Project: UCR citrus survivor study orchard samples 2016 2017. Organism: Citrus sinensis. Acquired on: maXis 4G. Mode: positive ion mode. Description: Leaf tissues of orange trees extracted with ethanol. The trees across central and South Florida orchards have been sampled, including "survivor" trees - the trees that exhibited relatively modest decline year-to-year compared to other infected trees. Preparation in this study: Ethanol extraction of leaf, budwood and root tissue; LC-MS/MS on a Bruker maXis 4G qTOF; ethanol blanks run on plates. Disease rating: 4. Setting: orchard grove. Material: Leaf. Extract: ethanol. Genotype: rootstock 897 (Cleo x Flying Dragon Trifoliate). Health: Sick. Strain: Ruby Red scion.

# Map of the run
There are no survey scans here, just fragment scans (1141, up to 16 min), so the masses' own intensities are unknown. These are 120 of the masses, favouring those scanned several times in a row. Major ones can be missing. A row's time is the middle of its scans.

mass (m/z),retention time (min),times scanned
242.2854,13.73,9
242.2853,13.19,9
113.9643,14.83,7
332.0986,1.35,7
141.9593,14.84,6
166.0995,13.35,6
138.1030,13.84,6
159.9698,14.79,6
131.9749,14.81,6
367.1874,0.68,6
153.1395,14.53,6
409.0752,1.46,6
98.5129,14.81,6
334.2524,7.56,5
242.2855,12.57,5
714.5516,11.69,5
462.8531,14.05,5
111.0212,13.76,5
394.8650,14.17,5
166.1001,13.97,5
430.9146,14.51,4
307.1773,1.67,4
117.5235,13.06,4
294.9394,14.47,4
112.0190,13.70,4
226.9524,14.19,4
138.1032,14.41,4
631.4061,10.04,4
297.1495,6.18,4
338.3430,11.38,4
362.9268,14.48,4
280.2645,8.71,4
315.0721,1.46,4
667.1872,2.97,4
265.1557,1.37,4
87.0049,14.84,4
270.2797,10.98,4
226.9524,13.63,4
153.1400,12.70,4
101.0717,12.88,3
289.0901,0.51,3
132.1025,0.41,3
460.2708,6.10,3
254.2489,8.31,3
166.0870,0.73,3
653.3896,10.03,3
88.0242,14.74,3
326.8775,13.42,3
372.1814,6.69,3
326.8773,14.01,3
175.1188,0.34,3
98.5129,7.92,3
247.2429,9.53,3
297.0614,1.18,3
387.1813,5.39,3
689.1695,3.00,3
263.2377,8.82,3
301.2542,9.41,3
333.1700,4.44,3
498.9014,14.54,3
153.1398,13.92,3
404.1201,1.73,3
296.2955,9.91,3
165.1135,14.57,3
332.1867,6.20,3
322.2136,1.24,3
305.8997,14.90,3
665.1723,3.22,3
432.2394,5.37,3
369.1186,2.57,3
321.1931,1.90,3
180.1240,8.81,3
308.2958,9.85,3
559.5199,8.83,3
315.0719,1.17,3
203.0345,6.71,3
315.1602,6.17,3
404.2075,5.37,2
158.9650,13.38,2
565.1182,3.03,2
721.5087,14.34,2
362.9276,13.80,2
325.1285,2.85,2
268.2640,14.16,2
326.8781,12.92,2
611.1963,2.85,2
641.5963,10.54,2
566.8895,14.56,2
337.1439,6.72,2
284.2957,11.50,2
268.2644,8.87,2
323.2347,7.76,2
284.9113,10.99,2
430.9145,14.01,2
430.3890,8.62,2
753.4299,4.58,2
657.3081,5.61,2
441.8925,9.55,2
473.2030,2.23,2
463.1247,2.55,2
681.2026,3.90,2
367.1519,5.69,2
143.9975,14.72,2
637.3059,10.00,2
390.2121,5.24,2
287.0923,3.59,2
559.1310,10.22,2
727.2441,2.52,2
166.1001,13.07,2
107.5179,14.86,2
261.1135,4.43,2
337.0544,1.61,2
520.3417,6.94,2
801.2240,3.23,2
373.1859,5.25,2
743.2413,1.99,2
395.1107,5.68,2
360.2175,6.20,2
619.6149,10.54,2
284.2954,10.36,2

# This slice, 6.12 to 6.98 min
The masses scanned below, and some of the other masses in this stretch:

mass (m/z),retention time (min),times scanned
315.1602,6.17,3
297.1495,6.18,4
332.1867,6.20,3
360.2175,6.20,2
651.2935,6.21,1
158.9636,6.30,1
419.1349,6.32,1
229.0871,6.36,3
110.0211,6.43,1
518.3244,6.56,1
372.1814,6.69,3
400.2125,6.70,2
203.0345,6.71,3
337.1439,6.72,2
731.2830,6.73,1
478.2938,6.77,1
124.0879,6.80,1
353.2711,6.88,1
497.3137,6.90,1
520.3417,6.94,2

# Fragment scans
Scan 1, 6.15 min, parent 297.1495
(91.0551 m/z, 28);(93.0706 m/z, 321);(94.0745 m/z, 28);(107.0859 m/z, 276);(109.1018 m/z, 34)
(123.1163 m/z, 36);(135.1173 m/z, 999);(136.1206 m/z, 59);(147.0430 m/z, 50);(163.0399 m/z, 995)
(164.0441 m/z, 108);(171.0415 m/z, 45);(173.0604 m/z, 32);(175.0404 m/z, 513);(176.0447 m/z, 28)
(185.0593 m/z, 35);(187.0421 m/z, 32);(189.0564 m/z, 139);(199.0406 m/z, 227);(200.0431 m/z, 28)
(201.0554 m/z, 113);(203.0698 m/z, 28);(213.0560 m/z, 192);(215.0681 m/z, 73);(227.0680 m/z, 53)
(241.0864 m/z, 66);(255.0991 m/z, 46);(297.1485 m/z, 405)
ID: Composition C19H21O3+; not identified further. Class: Prenol lipids.
Peaks:
- 297.1485 C19H21O3+ (precursor)
- 241.0864 C15H13O3+ loss of C4H8
- 213.0560 C13H9O3+ loss of C6H12
- 201.0554 C12H9O3+ loss of C7H12
- 199.0406 C12H7O3+ loss of C7H14
- 189.0564 C11H9O3+ loss of C8H12
- 175.0404 C10H7O3+ loss of C9H14
- 163.0399 C9H7O3+ loss of C10H14
- 135.1173 C10H15+ loss of C9H6O3
- 107.0859 C8H11+ loss of C11H10O3
- 93.0706 C7H9+

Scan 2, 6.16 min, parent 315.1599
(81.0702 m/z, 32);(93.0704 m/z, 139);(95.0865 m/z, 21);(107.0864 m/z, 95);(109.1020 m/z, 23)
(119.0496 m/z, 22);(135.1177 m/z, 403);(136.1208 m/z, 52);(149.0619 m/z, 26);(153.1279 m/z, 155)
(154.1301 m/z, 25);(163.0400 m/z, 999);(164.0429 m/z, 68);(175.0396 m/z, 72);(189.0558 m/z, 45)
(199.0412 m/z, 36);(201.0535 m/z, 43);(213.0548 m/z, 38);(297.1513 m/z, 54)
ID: C19H23O4+; most likely C19H22O4 as [M+H]+. No structure assigned.
Peaks:
- 297.1513 C19H21O3+ loss of H2O
- 189.0558 C11H9O3+ loss of C8H14O
- 175.0396 C10H7O3+ loss of C9H16O
- 163.0400 C9H7O3+ loss of C10H16O
- 153.1279 C10H17O+ loss of C9H6O3
- 135.1177 C10H15+ loss of C9H8O4
- 107.0864 C8H11+
- 93.0704 C7H9+
Ranked candidates:
- CC(=CCOc1ccc2ccc(=O)oc2c1)CCC1OC1(C)C as [M+H]+ 0.13
- Marmin, CC(=CCOc1ccc2ccc(=O)oc2c1)CCC(O)C(C)(C)O as [M+H-H2O]+ 0.12
- C=C(C)C(O)CCC(C)=CCOc1ccc2ccc(=O)oc2c1 as [M+H]+ 0.06
- 7-(8-hydroxy-3,7-dimethylocta-2,6-dienoxy)chromen-2-one, CC(=CCCC(C)=CCOc1ccc2ccc(=O)oc2c1)CO as [M+H]+ 0.03
- not listed 0.66

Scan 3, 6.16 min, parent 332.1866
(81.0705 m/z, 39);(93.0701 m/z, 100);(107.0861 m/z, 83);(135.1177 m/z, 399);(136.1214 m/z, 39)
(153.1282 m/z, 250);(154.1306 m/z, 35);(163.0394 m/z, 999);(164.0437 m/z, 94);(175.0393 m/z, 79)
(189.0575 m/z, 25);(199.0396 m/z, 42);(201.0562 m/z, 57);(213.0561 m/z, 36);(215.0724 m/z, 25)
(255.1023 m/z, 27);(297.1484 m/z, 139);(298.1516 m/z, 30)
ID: Comes out with scan 2, and together they fit one molecule, C19H22O4, as [M+H]+ there and [M+NH4]+ here. The ion is then C19H26NO4+.
Peaks:
- 297.1484 C19H21O3+ loss of H2O + NH3
- 201.0562 C12H9O3+ loss of C7H17NO
- 175.0393 C10H7O3+ loss of C9H19NO
- 163.0394 C9H7O3+ loss of C10H19NO
- 153.1282 C10H17O+ loss of C9H9NO3
- 135.1177 C10H15+ loss of C9H11NO4
- 107.0861 C8H11+
- 93.0701 C7H9+
Ranked candidates for C19H22O4 [M+NH4]+:
- CC(=CCOc1ccc2ccc(=O)oc2c1)CCC1OC1(C)C 0.10
- C=C(C)C(O)CCC(C)=CCOc1ccc2ccc(=O)oc2c1 0.03
- not listed 0.87

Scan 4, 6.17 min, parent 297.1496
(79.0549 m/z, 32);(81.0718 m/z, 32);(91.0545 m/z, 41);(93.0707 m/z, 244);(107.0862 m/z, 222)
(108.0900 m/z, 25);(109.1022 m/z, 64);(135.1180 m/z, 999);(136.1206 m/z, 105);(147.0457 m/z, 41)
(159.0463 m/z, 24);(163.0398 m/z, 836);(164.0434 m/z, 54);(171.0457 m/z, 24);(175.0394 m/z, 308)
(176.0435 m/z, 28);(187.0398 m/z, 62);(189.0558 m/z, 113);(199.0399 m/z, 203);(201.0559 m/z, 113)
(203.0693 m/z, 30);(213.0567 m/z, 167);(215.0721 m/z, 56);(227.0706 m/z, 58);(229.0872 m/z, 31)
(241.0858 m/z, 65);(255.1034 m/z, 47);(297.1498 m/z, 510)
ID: Elutes with scan 2, and together they fit one molecule, C19H22O4, as [M+H]+ there and [M+H-H2O]+ here. The ion is then C19H21O3+.
Peaks:
- 297.1498 C19H21O3+ (precursor)
- 255.1034 C16H15O3+ loss of C3H6
- 241.0858 C15H13O3+ loss of C4H8
- 227.0706 C14H11O3+ loss of C5H10
- 215.0721 C13H11O3+ loss of C6H10
- 213.0567 C13H9O3+ loss of C6H12
- 201.0559 C12H9O3+ loss of C7H12
- 199.0399 C12H7O3+ loss of C7H14
- 189.0558 C11H9O3+ loss of C8H12
- 187.0398 C11H7O3+ loss of C8H14
- 175.0394 C10H7O3+ loss of C9H14
- 163.0398 C9H7O3+ loss of C10H14
- 147.0457 C9H7O2+ loss of C10H14O
- 135.1180 C10H15+ loss of C9H6O3
- 109.1022 C8H13+ loss of C11H8O3
- 107.0862 C8H11+ loss of C11H10O3
- 93.0707 C7H9+
- 91.0545 C7H7+

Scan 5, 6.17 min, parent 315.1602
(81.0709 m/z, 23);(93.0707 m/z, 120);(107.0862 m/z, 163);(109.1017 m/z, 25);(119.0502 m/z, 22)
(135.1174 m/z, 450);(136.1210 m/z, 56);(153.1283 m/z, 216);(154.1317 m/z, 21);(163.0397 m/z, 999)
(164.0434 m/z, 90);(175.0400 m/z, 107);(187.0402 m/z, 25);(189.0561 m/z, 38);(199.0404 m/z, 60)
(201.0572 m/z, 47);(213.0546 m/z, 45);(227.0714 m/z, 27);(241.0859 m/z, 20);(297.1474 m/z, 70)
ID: C19H23O4+; most likely C19H22O4 as [M+H]+. No structure assigned.
Peaks:
- 297.1474 C19H21O3+ loss of H2O
- 213.0546 C13H9O3+ loss of C6H14O
- 201.0572 C12H9O3+ loss of C7H14O
- 199.0404 C12H7O3+ loss of C7H16O
- 175.0400 C10H7O3+ loss of C9H16O
- 163.0397 C9H7O3+ loss of C10H16O
- 153.1283 C10H17O+ loss of C9H6O3
- 135.1174 C10H15+ loss of C9H8O4
- 107.0862 C8H11+
- 93.0707 C7H9+
Ranked candidates:
- CC(=CCOc1ccc2ccc(=O)oc2c1)CCC1OC1(C)C as [M+H]+ 0.13
- Marmin, CC(=CCOc1ccc2ccc(=O)oc2c1)CCC(O)C(C)(C)O as [M+H-H2O]+ 0.12
- C=C(C)C(O)CCC(C)=CCOc1ccc2ccc(=O)oc2c1 as [M+H]+ 0.06
- 7-(8-hydroxy-3,7-dimethylocta-2,6-dienoxy)chromen-2-one, CC(=CCCC(C)=CCOc1ccc2ccc(=O)oc2c1)CO as [M+H]+ 0.03
- not listed 0.66

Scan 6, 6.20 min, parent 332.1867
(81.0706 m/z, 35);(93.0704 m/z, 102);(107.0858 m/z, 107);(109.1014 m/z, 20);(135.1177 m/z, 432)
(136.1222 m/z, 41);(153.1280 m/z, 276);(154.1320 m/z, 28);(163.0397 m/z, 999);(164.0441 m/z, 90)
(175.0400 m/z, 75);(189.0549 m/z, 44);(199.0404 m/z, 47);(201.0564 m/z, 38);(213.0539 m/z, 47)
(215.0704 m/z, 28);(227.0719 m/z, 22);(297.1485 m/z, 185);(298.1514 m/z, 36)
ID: Elutes with scan 2, and the two masses fit one molecule, C19H22O4, as [M+H]+ there and [M+NH4]+ here. The ion is then C19H26NO4+.
Peaks:
- 297.1485 C19H21O3+ loss of H2O + NH3
- 189.0549 C11H9O3+ loss of C8H17NO
- 175.0400 C10H7O3+ loss of C9H19NO
- 163.0397 C9H7O3+ loss of C10H19NO
- 153.1280 C10H17O+ loss of C9H9NO3
- 135.1177 C10H15+ loss of C9H11NO4
- 107.0858 C8H11+
- 93.0704 C7H9+
Ranked candidates for C19H22O4 [M+NH4]+:
- CC(=CCOc1ccc2ccc(=O)oc2c1)CCC1OC1(C)C 0.10
- C=C(C)C(O)CCC(C)=CCOc1ccc2ccc(=O)oc2c1 0.03
- not listed 0.87

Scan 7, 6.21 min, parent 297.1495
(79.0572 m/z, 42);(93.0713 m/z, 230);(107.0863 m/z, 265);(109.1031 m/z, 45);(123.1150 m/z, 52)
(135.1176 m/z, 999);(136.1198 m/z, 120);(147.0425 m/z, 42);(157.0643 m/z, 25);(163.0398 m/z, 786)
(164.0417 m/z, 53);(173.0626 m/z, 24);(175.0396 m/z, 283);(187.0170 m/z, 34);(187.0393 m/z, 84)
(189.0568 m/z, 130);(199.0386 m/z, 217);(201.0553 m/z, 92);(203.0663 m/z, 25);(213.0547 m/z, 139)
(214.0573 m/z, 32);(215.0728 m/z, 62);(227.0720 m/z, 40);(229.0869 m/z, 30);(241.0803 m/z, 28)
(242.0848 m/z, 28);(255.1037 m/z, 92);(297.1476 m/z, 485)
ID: Elutes with scan 2, and the two masses fit one molecule, C19H22O4, as [M+H]+ there and [M+H-H2O]+ here. That would make the ion C19H21O3+.
Peaks:
- 297.1476 C19H21O3+ (precursor)
- 255.1037 C16H15O3+ loss of C3H6
- 227.0720 C14H11O3+ loss of C5H10
- 215.0728 C13H11O3+ loss of C6H10
- 213.0547 C13H9O3+ loss of C6H12
- 201.0553 C12H9O3+ loss of C7H12
- 199.0386 C12H7O3+ loss of C7H14
- 189.0568 C11H9O3+ loss of C8H12
- 187.0393 C11H7O3+ loss of C8H14
- 175.0396 C10H7O3+ loss of C9H14
- 163.0398 C9H7O3+ loss of C10H14
- 135.1176 C10H15+ loss of C9H6O3
- 109.1031 C8H13+ loss of C11H8O3
- 107.0863 C8H11+ loss of C11H10O3
- 93.0713 C7H9+

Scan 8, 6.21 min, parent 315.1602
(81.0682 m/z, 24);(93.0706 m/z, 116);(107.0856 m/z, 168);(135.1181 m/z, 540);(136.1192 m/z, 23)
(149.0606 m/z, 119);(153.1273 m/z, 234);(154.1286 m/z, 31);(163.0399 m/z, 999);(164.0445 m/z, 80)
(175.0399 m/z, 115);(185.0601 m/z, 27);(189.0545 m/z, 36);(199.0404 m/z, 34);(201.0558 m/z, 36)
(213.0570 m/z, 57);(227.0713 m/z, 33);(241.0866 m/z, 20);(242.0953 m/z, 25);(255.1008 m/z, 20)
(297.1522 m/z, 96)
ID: Composition C19H23O4+; not identified further.
Peaks:
- 297.1522 C19H21O3+ loss of H2O
- 213.0570 C13H9O3+ loss of C6H14O
- 175.0399 C10H7O3+ loss of C9H16O
- 163.0399 C9H7O3+ loss of C10H16O
- 153.1273 C10H17O+ loss of C9H6O3
- 149.0606 C9H9O2+ loss of C10H14O2
- 135.1181 C10H15+ loss of C9H8O4
- 107.0856 C8H11+
- 93.0706 C7H9+

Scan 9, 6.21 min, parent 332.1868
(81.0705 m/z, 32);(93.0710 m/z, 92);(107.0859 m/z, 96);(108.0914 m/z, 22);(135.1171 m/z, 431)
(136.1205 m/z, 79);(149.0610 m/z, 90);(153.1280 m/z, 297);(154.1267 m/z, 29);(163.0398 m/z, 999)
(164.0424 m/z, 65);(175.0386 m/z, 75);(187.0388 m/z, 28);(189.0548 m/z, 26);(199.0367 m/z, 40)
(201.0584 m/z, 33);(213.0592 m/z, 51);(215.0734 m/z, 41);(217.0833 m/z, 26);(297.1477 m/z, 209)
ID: Comes out with scan 2, and together they fit one molecule, C19H22O4, as [M+H]+ there and [M+NH4]+ here. The ion is then C19H26NO4+.
Peaks:
- 297.1477 C19H21O3+ loss of H2O + NH3
- 175.0386 C10H7O3+ loss of C9H19NO
- 163.0398 C9H7O3+ loss of C10H19NO
- 153.1280 C10H17O+ loss of C9H9NO3
- 149.0610 C9H9O2+ loss of C10H17NO2
- 135.1171 C10H15+ loss of C9H11NO4
- 107.0859 C8H11+
- 93.0710 C7H9+
Ranked candidates for C19H22O4 [M+NH4]+:
- CC(=CCOc1ccc2ccc(=O)oc2c1)CCC1OC1(C)C 0.10
- C=C(C)C(O)CCC(C)=CCOc1ccc2ccc(=O)oc2c1 0.03
- not listed 0.87

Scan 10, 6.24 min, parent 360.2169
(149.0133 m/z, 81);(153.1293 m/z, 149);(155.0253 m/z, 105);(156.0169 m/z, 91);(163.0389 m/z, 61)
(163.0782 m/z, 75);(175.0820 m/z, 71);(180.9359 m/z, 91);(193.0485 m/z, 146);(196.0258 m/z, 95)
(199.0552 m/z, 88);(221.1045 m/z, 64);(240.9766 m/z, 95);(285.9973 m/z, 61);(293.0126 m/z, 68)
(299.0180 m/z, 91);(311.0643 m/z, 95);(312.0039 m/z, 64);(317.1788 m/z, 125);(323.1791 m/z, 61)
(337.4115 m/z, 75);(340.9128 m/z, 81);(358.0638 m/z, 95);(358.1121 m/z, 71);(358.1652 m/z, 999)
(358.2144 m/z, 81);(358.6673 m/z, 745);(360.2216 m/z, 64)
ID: Best ion formula, uncertain: C21H30NO4+. A better scan would help confirm this. Much of the strong signal is not assigned to this ion.

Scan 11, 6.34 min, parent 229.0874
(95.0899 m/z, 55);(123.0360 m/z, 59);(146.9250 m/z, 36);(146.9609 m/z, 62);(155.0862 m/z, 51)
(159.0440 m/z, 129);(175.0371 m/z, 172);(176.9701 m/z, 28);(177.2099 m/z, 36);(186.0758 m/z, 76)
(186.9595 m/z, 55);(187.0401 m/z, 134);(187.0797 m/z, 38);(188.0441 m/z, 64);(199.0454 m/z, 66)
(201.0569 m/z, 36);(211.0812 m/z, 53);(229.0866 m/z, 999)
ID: Composition C14H13O3+; not identified further. A better scan would help confirm this.

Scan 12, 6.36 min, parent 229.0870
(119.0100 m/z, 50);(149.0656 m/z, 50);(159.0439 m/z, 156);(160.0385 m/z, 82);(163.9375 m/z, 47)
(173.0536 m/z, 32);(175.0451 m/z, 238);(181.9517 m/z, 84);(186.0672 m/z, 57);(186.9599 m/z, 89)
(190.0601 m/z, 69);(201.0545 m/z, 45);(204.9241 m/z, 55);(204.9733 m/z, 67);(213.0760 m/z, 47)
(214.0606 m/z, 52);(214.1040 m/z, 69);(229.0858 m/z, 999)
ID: Composition C14H13O3+; not identified further. A better scan would help confirm this.

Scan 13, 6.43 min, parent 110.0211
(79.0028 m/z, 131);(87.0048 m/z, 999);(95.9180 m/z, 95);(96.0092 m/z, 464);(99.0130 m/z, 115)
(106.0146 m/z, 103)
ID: Reads as inorganic or metal-containing ion. A better scan would help confirm this.

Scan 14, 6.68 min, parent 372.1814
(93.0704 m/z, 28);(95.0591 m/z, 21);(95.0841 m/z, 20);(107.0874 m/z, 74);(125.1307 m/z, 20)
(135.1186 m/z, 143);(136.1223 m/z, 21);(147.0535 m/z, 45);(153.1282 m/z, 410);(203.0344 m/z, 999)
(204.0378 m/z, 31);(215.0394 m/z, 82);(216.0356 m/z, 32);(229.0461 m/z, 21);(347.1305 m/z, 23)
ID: C21H26NO5+; most likely C21H22O5 as [M+NH4]+. No structure assigned. Class: Coumarins and derivatives.
Peaks:
- 203.0344 C11H7O4+ loss of C10H19NO
- 153.1282 C10H17O+
- 135.1186 C10H15+
- 107.0874 C8H11+
Ranked candidates for C21H22O5 [M+NH4]+:
- Epoxybergamottin, CC(=CCOc1c2ccoc2cc2oc(=O)ccc12)CCC1OC1(C)C 0.17
- not listed 0.83

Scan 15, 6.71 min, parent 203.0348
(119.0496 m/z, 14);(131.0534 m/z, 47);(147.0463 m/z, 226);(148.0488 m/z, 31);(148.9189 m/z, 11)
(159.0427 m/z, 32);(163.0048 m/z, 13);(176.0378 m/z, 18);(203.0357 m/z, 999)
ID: Composition C11H7O4+; not identified further. A better scan would help confirm this.

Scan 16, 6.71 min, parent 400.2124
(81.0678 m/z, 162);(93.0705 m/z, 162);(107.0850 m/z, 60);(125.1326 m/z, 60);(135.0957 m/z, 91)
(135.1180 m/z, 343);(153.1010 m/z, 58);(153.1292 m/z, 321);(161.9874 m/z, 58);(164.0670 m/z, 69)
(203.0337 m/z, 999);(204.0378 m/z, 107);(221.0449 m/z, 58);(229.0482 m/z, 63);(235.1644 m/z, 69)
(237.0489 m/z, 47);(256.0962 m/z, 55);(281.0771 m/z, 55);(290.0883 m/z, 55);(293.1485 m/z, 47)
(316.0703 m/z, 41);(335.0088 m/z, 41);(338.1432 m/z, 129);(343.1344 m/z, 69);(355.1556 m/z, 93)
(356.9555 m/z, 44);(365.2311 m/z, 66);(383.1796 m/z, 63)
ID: Best ion formula, uncertain: C23H30NO5+.
Peaks:
- 355.1556 C21H23O5+ loss of C2H7N
- 338.1432 C20H20NO4+
- 256.0962 C15H14NO3+ loss of C8H16O2
- 221.0449 C11H9O5+ loss of C12H21N
- 203.0337 C11H7O4+ loss of C12H23NO
- 153.1292 C10H17O+
- 135.1180 C10H15+
- 125.1326 C9H17+
- 107.0850 C8H11+
- 93.0705 C7H9+

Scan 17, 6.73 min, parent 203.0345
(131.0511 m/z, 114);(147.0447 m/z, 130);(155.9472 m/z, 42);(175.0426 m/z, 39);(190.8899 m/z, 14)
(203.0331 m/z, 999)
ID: C11H7O4+; most likely C11H6O4 as [M+H]+. No structure assigned. Class: Coumarins and derivatives.
Peaks:
- 203.0331 C11H7O4+ (precursor)
- 147.0447 C9H7O2+ loss of C2O2
- 131.0511 C9H7O+ loss of C2O3
Ranked candidates for C11H6O4 [M+H]+:
- Xanthotoxol, O=c1ccc2cc3ccoc3c(O)c2o1 0.21
- Bergaptol, O=c1ccc2c(O)c3ccoc3cc2o1 0.15
- Heratomol, O=c1ccc2cc(O)c3occc3c2o1 0.05
- 9-hydroxyfuro[3,2-g]isochromen-2-one, O=c1cc2cc3ccocc3c(O)c2o1 0.04
- not listed 0.55

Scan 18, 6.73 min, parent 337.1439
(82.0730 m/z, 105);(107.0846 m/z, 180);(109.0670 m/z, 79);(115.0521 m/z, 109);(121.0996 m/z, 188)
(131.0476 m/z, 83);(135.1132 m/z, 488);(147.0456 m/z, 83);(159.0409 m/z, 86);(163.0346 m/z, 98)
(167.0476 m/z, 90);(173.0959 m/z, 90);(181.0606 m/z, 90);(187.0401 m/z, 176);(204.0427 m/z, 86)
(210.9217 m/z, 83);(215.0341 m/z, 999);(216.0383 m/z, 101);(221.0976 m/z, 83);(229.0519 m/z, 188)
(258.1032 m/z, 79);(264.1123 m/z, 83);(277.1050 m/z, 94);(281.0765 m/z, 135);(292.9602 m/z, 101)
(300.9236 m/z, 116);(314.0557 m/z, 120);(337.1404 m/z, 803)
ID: Comes out with scan 14, and the two masses fit one molecule, C21H22O5, as [M+NH4]+ there and [M+H-H2O]+ here. So this ion is probably C21H21O4+.
Peaks:
- 229.0519 C13H9O4+ loss of C8H12
- 221.0976 C16H13O+ loss of C5H8O3
- 215.0341 C12H7O4+ loss of C9H14
- 187.0401 C11H7O3+ loss of C10H14O
- 173.0959 C12H13O+ loss of C9H8O3
- 147.0456 C9H7O2+ loss of C12H14O2
- 107.0846 C8H11+
Ranked candidates for C21H20O4 [M+H]+:
- C=CC(C)=CC(C=C(C)C)c1c2occc2c(O)c2ccc(=O)oc12 0.15
- not listed 0.85

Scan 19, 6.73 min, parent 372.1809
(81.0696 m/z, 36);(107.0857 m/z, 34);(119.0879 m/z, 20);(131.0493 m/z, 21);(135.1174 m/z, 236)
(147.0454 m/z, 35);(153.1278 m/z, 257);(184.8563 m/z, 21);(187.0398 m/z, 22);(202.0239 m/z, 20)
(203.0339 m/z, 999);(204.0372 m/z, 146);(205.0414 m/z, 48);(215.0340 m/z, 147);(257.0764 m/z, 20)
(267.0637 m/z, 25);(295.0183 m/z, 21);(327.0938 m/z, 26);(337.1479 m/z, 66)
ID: C21H26NO5+; most likely C21H22O5 as [M+NH4]+. No structure assigned. Class: Coumarins and derivatives.
Peaks:
- 337.1479 C21H21O4+ loss of H2O + NH3
- 215.0340 C12H7O4+ loss of C9H19NO
- 203.0339 C11H7O4+ loss of C10H19NO
- 153.1278 C10H17O+
- 135.1174 C10H15+
Ranked candidates for C21H22O5 [M+NH4]+:
- Epoxybergamottin, CC(=CCOc1c2ccoc2cc2oc(=O)ccc12)CCC1OC1(C)C 0.17
- not listed 0.83

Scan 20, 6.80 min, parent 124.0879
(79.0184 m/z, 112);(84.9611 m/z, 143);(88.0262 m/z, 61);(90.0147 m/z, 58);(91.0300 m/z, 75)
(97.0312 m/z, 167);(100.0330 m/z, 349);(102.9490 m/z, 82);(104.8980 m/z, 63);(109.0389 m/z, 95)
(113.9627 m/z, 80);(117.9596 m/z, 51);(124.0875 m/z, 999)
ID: Best ion formula, uncertain: C6H10N3+. A better scan would help confirm this.

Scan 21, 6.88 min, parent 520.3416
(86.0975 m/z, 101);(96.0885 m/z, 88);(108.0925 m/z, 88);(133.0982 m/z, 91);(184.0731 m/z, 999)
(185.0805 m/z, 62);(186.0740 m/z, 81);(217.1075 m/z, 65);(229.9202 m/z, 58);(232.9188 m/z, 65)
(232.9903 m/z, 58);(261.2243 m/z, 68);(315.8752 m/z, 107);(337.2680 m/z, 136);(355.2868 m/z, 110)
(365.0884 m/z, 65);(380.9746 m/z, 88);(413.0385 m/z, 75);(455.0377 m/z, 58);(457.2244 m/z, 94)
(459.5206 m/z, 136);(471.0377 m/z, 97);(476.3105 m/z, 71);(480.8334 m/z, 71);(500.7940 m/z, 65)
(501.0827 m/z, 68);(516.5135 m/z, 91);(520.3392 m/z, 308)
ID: Tentatively the lipid LPC 18:2 (C26H50NO7P, [M+H]+).
Peaks:
- 520.3392 C26H51NO7P+ (precursor)
- 355.2868 C21H39O4+ loss of C5H12NO3P
- 261.2243 C18H29O+
- 185.0805 C9H13O4+
- 184.0731 C5H15NO4P+
- 86.0975 C5H12N+

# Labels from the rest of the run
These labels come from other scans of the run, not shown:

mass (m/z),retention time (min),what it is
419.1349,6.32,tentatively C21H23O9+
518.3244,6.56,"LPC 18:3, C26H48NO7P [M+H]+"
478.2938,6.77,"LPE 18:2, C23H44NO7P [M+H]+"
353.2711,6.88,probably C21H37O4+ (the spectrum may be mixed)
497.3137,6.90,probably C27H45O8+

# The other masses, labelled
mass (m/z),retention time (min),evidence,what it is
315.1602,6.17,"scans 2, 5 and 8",probably C19H22O4 [M+H]+
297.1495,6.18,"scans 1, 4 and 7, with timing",probably [M+H-H2O]+ of the molecule that gives 315.1602 (C19H22O4)
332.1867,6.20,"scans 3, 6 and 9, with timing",probably [M+NH4]+ of the molecule that gives 315.1602 (C19H22O4)
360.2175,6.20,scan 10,tentatively C21H30NO4+ (the spectrum may be mixed)
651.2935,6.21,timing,probably [2M+Na]+ of the molecule that gives 315.1602 (C19H22O4)
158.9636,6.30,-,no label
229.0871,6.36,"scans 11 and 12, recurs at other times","probably C14H13O3+ (perhaps background, or a peak's tail)"
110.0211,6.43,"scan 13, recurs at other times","probably an inorganic or metal-containing ion (perhaps background, or a peak's tail)"
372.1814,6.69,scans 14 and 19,probably C21H22O5 [M+NH4]+
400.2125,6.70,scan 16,tentatively C23H30NO5+
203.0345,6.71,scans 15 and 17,probably C11H6O4 [M+H]+
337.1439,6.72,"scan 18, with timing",probably [M+H-H2O]+ of the molecule that gives 372.1814 (C21H22O5)
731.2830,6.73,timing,probably [2M+Na]+ of the molecule that gives 372.1814 (C21H22O5)
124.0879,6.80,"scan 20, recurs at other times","tentatively C6H10N3+ (perhaps background, or a peak's tail)"
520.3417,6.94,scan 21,"tentatively LPC 18:2, C26H50NO7P [M+H]+"

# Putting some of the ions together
- At 6.17 min, 4 masses probably come from one molecule, C19H22O4: 315.1602 [M+H]+, 332.1867 [M+NH4]+, 297.1495 [M+H-H2O]+ and 651.2935 [2M+Na]+.
- At 6.69 min, 3 masses probably come from one molecule, C21H22O5: 372.1814 [M+NH4]+, 337.1439 [M+H-H2O]+ and 731.2830 [2M+Na]+.